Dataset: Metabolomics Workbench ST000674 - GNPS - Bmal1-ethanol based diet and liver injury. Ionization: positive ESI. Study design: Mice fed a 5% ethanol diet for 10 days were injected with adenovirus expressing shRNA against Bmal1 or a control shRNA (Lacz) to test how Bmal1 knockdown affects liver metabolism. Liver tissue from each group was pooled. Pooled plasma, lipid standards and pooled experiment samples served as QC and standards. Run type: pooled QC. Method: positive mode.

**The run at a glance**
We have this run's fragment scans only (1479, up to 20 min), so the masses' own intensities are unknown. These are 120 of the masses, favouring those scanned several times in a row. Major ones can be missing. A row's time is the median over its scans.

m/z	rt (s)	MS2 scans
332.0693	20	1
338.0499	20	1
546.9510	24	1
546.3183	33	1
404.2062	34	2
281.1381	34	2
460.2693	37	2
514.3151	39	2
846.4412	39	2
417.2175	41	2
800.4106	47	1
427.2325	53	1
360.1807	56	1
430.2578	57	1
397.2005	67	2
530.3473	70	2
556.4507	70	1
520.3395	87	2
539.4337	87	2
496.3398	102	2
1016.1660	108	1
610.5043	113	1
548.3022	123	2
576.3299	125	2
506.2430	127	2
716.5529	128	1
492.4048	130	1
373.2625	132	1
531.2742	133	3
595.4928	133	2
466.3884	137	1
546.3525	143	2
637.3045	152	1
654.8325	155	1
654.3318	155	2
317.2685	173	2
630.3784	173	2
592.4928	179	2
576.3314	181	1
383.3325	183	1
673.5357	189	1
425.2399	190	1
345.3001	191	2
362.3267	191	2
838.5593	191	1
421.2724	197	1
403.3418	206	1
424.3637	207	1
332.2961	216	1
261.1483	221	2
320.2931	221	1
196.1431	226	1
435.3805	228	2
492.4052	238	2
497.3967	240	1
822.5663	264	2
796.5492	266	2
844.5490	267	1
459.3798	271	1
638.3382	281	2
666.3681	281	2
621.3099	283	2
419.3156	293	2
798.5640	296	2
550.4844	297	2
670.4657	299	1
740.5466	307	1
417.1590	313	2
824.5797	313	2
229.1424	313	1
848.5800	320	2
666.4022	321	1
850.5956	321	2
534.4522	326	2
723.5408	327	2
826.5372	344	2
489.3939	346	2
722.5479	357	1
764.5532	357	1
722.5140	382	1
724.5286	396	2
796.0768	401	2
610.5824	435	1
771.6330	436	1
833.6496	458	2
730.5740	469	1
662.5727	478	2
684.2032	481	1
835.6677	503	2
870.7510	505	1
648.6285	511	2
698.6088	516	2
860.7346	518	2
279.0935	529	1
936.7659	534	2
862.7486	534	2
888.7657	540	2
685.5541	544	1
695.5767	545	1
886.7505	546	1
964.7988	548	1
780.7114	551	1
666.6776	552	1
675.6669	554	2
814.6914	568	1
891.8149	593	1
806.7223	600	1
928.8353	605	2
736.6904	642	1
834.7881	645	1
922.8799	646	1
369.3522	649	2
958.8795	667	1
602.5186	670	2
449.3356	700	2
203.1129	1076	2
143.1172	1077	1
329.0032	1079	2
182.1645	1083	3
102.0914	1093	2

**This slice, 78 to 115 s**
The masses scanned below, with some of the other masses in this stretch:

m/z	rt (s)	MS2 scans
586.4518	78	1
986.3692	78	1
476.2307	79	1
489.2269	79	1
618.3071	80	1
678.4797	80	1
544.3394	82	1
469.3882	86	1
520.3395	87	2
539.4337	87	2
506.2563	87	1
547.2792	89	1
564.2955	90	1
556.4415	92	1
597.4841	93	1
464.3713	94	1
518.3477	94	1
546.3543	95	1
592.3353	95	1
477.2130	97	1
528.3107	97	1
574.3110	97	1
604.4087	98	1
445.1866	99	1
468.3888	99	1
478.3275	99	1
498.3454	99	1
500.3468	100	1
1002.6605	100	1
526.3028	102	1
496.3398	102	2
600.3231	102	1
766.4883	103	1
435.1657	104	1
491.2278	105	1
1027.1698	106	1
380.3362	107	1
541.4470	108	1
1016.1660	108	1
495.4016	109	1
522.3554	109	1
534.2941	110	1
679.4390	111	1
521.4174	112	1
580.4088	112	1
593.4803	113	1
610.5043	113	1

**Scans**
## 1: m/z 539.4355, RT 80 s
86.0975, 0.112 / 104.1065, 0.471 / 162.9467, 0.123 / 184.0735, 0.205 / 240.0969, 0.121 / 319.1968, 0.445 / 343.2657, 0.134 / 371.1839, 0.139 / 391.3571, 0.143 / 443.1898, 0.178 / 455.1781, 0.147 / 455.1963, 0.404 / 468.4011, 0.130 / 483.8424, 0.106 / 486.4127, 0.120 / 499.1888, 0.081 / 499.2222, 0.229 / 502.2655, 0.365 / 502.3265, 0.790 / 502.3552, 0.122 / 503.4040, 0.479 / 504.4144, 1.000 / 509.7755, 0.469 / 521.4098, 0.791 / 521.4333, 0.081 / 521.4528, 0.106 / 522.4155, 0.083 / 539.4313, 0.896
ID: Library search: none. No confident formula. By mass alone: 104.1065 C5H14NO+, 86.0975 C5H12N+. Commonly read as 104.1065 (choline), though other structures fit.

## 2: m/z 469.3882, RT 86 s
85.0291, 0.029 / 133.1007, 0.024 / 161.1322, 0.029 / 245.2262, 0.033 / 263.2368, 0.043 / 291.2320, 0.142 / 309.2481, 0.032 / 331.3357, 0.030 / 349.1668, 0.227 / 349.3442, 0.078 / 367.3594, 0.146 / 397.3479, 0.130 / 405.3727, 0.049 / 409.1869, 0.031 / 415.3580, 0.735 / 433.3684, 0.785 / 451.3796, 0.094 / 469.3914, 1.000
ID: C28H53O5+; most likely C28H52O5 as [M+H]+. No structure assigned.
Peak formulas, by exact mass: 469.3914 C28H53O5+ (precursor); 451.3796 C28H51O4+ loss of H2O; 433.3684 C28H49O3+ loss of 2 H2O; 415.3580 C28H47O2+ loss of 3 H2O; 405.3727 C27H49O2+ loss of CH2O2 + H2O; 397.3479 C28H45O+; 367.3594 C24H47O2+ loss of C4H6O3; 263.2368 C18H31O+; 245.2262 C18H29+

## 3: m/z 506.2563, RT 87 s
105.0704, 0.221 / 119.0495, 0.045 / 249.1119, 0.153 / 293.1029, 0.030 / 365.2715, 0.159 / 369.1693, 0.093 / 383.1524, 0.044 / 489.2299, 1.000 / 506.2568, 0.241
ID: Tentative composition C30H36NO6+.
Peak formulas, by exact mass: 506.2568 C30H36NO6+ (precursor); 489.2299 C30H33O6+ loss of NH3; 383.1524 C22H23O6+ loss of C8H13N; 369.1693 C22H25O5+ loss of C8H11NO; 249.1119 C14H17O4+; 119.0495 C8H7O+; 105.0704 C8H9+

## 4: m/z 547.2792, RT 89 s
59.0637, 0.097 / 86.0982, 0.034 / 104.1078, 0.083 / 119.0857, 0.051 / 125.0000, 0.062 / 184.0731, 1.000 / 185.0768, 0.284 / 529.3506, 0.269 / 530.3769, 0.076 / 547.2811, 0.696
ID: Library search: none. No confident formula. By mass alone: 119.0857 C9H11+, 104.1078 C5H14NO+.

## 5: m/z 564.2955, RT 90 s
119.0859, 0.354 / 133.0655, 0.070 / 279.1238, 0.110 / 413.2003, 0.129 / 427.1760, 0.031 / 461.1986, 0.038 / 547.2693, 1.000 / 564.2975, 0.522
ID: Tentative composition C33H42NO7+.
Peak formulas, by exact mass: 564.2975 C33H42NO7+ (precursor); 547.2693 C33H39O7+ loss of NH3; 413.2003 C27H27NO3+•; 279.1238 C15H19O5+; 133.0655 C9H9O+; 119.0859 C9H11+

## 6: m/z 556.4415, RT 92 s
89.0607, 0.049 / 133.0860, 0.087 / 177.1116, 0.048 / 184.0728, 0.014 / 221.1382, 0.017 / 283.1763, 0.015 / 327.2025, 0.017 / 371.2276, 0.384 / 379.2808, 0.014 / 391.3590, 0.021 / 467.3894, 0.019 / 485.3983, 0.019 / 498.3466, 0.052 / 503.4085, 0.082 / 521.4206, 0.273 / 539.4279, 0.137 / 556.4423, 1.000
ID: [M+NH4]+ of C28H58O9; a weak lead is Octaethylene glycol monododecyl ether, CCCCCCCCCCCCOCCOCCOCCOCCOCCOCCOCCOCCO or something close to it. Class: Organooxygen compounds.
Peak formulas, by exact mass: 556.4423 C28H62NO9+ (precursor); 391.3590 C26H47O2+; 371.2276 C16H35O9+ loss of C12H27N; 327.2025 C14H31O8+; 221.1382 C10H21O5+; 177.1116 C8H17O4+; 133.0860 C6H13O3+; 89.0607 C4H9O2+

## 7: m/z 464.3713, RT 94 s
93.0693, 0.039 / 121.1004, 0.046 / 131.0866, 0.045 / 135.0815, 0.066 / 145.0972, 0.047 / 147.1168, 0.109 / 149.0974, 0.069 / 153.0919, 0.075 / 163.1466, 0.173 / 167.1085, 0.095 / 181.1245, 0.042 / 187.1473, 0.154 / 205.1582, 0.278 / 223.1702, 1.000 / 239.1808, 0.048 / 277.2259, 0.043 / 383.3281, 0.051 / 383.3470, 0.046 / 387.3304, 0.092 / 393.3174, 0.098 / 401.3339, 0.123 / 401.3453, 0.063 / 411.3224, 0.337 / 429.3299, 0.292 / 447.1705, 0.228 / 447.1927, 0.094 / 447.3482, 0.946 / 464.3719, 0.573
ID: C28H50NO4+; most likely C28H46O4 as [M+NH4]+. No structure assigned.
Peak formulas, by exact mass: 464.3719 C28H50NO4+ (precursor); 447.3482 C28H47O4+ loss of NH3; 401.3453 C27H45O2+ loss of CH5NO2; 393.3174 C28H41O+; 239.1808 C18H23+; 223.1702 C14H23O2+; 205.1582 C14H21O+; 187.1473 C14H19+; 153.0919 C9H13O2+; 149.0974 C10H13O+; 147.1168 C11H15+; 135.0815 C9H11O+; 131.0866 C10H11+; 121.1004 C9H13+

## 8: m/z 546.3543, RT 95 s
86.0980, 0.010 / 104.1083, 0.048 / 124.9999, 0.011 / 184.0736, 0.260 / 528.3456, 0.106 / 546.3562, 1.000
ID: Fragments are those of a lysophosphatidylcholine. Mass fits LPC 20:3, C28H52NO7P, as [M+H]+.
Peak formulas, by exact mass: 546.3562 C28H53NO7P+ (precursor); 528.3456 C28H51NO6P+ loss of H2O; 184.0736 C5H15NO4P+; 124.9999 C2H6O4P+; 104.1083 C5H14NO+

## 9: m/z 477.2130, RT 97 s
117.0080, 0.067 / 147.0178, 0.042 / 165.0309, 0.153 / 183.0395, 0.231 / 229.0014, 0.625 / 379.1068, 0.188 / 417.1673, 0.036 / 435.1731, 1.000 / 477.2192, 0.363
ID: Tentative composition C22H39O7P2+. Class: Benzene and substituted derivatives.
Peak formulas, by exact mass: 477.2192 C22H39O7P2+ (precursor); 435.1731 C19H33O7P2+ loss of C3H6; 379.1068 C15H25O7P2+ loss of C7H14; 229.0014 C5H11O6P2+; 165.0309 C5H10O4P+

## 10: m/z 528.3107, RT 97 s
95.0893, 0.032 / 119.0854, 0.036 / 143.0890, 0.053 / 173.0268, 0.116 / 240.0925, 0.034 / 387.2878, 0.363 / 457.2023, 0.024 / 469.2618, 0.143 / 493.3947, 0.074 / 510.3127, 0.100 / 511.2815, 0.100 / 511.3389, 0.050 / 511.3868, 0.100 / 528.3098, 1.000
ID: Lipid: LPE 22:5 (C27H46NO7P, [M+H]+).
Peak formulas, by exact mass: 528.3098 C27H47NO7P+ (precursor); 511.2815 C27H44O7P+ loss of NH3; 469.2618 C24H40NO6P+•; 387.2878 C25H39O3+ loss of C2H8NO4P; 119.0854 C9H11+

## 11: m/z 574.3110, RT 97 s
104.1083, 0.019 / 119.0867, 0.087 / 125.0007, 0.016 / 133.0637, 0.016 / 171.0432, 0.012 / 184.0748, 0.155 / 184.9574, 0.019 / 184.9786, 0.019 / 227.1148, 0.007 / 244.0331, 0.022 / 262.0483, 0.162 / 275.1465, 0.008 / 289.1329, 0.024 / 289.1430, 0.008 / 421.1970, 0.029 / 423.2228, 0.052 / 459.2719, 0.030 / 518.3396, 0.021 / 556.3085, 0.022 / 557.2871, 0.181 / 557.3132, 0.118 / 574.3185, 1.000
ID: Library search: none. No confident formula. Losses from the precursor: NH3 to 557.2871. By mass alone: 119.0867 C9H11+, 104.1083 C5H14NO+.

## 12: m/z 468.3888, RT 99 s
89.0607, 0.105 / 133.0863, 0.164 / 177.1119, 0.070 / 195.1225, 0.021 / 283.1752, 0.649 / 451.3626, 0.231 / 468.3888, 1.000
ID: [M+NH4]+ of C24H50O7; a weak lead is Hexaethylene glycol monododecyl ether, CCCCCCCCCCCCOCCOCCOCCOCCOCCOCCO or something close to it. Class: Organooxygen compounds.
Structure candidates for C24H50O7 [M+NH4]+, most likely first: Hexaethylene glycol monododecyl ether, CCCCCCCCCCCCOCCOCCOCCOCCOCCOCCO, p=0.27; CCCCCCCCCCC(C)OCCOCCOCCOCCOCCOCCO (in silico), p=0.04; CCCCCCCC(CCCC)OCCOCCOCCOCCOCCOCCO, p=0.03; other, p=0.66
Peak formulas, by exact mass: 468.3888 C24H54NO7+ (precursor); 451.3626 C24H51O7+ loss of NH3; 283.1752 C12H27O7+ loss of C12H27N

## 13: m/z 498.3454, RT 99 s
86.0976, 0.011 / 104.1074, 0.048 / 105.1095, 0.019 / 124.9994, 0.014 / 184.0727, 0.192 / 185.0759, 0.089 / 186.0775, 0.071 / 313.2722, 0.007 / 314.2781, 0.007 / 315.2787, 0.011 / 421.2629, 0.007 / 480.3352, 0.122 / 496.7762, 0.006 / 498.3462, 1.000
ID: Tentative composition C24H51NO7P+. What was isolated is the M+2 isotope of that ion.

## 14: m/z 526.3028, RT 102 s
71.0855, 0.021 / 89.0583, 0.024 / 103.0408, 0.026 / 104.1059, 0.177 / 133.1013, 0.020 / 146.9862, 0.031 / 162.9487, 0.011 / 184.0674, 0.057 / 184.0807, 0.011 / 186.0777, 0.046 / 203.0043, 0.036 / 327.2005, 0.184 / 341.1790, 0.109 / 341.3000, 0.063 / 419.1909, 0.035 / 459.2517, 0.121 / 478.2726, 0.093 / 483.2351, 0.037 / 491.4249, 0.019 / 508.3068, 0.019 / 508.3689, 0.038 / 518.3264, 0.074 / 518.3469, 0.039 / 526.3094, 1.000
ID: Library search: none. No confident formula. By mass alone: 133.1013 C10H13+, 71.0855 C5H11+.

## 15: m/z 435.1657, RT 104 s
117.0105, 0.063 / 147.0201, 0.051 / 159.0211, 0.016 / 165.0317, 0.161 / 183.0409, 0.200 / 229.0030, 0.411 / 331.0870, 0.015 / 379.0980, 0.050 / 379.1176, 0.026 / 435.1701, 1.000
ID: C19H33O7P2+; most likely C19H32O7P2 as [M+H]+. No structure assigned. Class: Benzene and substituted derivatives.
Structure candidates for C19H32O7P2 [M+H]+, most likely first: CC(C)(C)c1ccc(OP2OCC(CO)(COP(O)O)CO2)c(C(C)(C)C)c1 (in silico), p=0.20; other, p=0.80
Peak formulas, by exact mass: 435.1701 C19H33O7P2+ (precursor); 229.0030 C5H11O6P2+; 165.0317 C5H10O4P+; 147.0201 C5H8O3P+

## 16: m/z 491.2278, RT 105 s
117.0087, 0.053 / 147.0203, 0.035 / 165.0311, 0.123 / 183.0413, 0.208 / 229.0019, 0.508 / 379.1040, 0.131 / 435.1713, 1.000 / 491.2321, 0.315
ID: Tentative composition C23H41O7P2+. Class: Benzene and substituted derivatives.
Peak formulas, by exact mass: 491.2321 C23H41O7P2+ (precursor); 435.1713 C19H33O7P2+ loss of C4H8; 229.0019 C5H11O6P2+; 165.0311 C5H10O4P+

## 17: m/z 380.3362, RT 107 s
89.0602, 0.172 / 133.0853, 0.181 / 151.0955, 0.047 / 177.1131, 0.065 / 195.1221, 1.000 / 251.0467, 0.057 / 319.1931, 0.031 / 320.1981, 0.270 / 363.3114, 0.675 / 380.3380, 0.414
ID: Likely 3,6,9,12-Tetraoxatetracosan-1-ol, CCCCCCCCCCCCOCCOCCOCCOCCO or a close isomer (C20H42O5, [M+NH4]+). Class: Organooxygen compounds.
Peak formulas, by exact mass: 380.3380 C20H46NO5+ (precursor); 363.3114 C20H43O5+ loss of NH3; 195.1221 C8H19O5+ loss of C12H27N

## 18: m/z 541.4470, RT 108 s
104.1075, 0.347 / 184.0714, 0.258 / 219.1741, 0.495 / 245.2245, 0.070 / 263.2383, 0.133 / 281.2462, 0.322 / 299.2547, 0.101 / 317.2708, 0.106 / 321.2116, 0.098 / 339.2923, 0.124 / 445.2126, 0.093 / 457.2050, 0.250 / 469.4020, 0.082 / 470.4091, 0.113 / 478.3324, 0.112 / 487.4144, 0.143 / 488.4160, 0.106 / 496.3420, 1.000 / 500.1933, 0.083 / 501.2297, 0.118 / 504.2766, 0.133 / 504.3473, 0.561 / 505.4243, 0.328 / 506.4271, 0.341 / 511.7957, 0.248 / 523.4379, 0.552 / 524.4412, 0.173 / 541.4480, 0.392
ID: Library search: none. No confident formula. Losses from the precursor: H2O to 523.4379, 2 H2O to 505.4243, 3 H2O to 487.4144. By mass alone: 104.1075 C5H14NO+. Commonly read as 104.1075 (choline), though other structures fit.

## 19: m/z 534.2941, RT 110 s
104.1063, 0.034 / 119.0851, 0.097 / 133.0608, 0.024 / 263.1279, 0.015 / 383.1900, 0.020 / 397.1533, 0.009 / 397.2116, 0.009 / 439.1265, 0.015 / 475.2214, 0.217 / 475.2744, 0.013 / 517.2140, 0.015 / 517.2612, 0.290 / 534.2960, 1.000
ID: Tentative composition C24H50KNO7P+. This ion alone may not settle the call.
Peak formulas, by exact mass: 534.2960 C24H50KNO7P+ (precursor); 475.2214 C21H41KO7P+ loss of C3H9N; 263.1279 C15H19O4+; 119.0851 C9H11+; 104.1063 C5H14NO+

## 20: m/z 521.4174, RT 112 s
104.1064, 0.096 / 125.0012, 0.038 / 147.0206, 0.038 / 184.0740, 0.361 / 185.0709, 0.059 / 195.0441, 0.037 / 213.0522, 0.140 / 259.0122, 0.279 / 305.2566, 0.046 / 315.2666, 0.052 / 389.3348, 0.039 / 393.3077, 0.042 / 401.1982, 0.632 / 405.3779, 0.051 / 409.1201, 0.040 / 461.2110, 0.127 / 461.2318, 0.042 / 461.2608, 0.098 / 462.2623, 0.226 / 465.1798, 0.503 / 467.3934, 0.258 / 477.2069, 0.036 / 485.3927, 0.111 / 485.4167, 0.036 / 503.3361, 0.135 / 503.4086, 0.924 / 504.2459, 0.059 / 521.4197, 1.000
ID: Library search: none. No confident formula. Losses from the precursor: H2O to 503.4086. By mass alone: 104.1064 C5H14NO+.

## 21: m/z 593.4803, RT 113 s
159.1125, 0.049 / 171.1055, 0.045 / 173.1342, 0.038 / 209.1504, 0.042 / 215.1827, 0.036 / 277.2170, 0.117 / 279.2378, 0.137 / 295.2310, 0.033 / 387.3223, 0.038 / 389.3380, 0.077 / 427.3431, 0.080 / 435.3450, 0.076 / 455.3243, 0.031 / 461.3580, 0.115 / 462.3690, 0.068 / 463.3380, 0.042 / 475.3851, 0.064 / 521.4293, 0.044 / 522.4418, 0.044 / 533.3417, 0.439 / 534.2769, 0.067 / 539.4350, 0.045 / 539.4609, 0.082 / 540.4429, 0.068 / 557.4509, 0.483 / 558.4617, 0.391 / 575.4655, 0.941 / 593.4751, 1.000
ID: Tentative composition C36H65O6+. This ion alone may not settle the call.
Peak formulas, by exact mass: 593.4751 C36H65O6+ (precursor); 575.4655 C36H63O5+ loss of H2O; 558.4617 C36H62O4+•; 539.4350 C32H59O6+ loss of C4H6; 435.3450 C27H47O4+ loss of C9H18O2; 427.3431 C25H47O5+ loss of C11H18O; 277.2170 C18H29O2+; 173.1342 C13H17+

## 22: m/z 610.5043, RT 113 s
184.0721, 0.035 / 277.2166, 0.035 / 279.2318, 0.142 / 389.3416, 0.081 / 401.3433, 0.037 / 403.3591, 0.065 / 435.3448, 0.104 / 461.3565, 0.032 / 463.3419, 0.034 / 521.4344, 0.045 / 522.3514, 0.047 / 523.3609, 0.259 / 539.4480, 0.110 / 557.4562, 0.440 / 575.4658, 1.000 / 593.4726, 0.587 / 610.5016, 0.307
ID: C36H68NO6+; most likely C36H64O6 as [M+NH4]+. No structure assigned.
Peak formulas, by exact mass: 610.5016 C36H68NO6+ (precursor); 575.4658 C36H63O5+ loss of H2O + NH3; 557.4562 C36H61O4+ loss of 2 H2O + NH3; 539.4480 C36H59O3+; 521.4344 C36H57O2+; 435.3448 C27H47O4+ loss of C9H21NO2; 403.3591 C27H47O2+; 389.3416 C26H45O2+; 279.2318 C18H31O2+

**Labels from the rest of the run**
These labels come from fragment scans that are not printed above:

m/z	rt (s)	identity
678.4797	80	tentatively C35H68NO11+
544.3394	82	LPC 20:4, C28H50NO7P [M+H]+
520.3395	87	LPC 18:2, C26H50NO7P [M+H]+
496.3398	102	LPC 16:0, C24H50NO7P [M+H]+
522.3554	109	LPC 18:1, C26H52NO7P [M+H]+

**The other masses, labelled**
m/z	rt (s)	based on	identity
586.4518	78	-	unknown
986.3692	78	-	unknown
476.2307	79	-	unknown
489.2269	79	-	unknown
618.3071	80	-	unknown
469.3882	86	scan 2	probably C28H52O5 [M+H]+
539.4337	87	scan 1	unknown
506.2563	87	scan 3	tentatively C30H36NO6+
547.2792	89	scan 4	unknown
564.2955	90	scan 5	tentatively C33H42NO7+
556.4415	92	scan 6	tentatively Octaethylene glycol monododecyl ether or an isomer, C28H58O9 [M+NH4]+, usually a lab contaminant
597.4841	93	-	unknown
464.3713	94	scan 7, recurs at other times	probably C28H46O4 [M+NH4]+ (perhaps background, or a peak's tail)
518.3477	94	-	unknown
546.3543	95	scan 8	LPC 20:3, C28H52NO7P [M+H]+
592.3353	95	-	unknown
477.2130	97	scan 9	tentatively C22H39O7P2+
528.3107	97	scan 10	LPE 22:5, C27H46NO7P [M+H]+
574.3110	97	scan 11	unknown
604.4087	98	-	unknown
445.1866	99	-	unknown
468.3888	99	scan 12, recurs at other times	tentatively Hexaethylene glycol monododecyl ether or an isomer, C24H50O7 [M+NH4]+, usually a lab contaminant (perhaps background, or a peak's tail)
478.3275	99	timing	probably [M+H-H2O]+ of the molecule that gives 496.3398 (LPC 16:0)
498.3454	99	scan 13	perhaps an isotope peak of C24H51NO7P+
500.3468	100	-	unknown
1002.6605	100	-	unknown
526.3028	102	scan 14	unknown
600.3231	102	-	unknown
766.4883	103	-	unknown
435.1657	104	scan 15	probably C19H32O7P2 [M+H]+
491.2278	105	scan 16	tentatively C23H41O7P2+
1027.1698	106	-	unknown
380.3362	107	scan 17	likely 3,6,9,12-Tetraoxatetracosan-1-ol or an isomer, C20H42O5 [M+NH4]+, usually a lab contaminant
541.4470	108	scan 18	unknown
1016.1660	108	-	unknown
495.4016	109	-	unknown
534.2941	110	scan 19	tentatively C24H50KNO7P+
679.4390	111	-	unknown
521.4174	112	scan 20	unknown
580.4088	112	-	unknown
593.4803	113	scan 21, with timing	probably [M+H]+ of the molecule that gives 610.5043 (C36H64O6)
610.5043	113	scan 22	probably C36H64O6 [M+NH4]+

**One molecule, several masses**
- At 102 s, 2 masses probably come from one molecule, LPC 16:0 (C24H50NO7P): 496.3398 [M+H]+ and 478.3275 [M+H-H2O]+.
- At 113 s, 2 masses probably come from one molecule, C36H64O6: 610.5043 [M+NH4]+ and 593.4803 [M+H]+.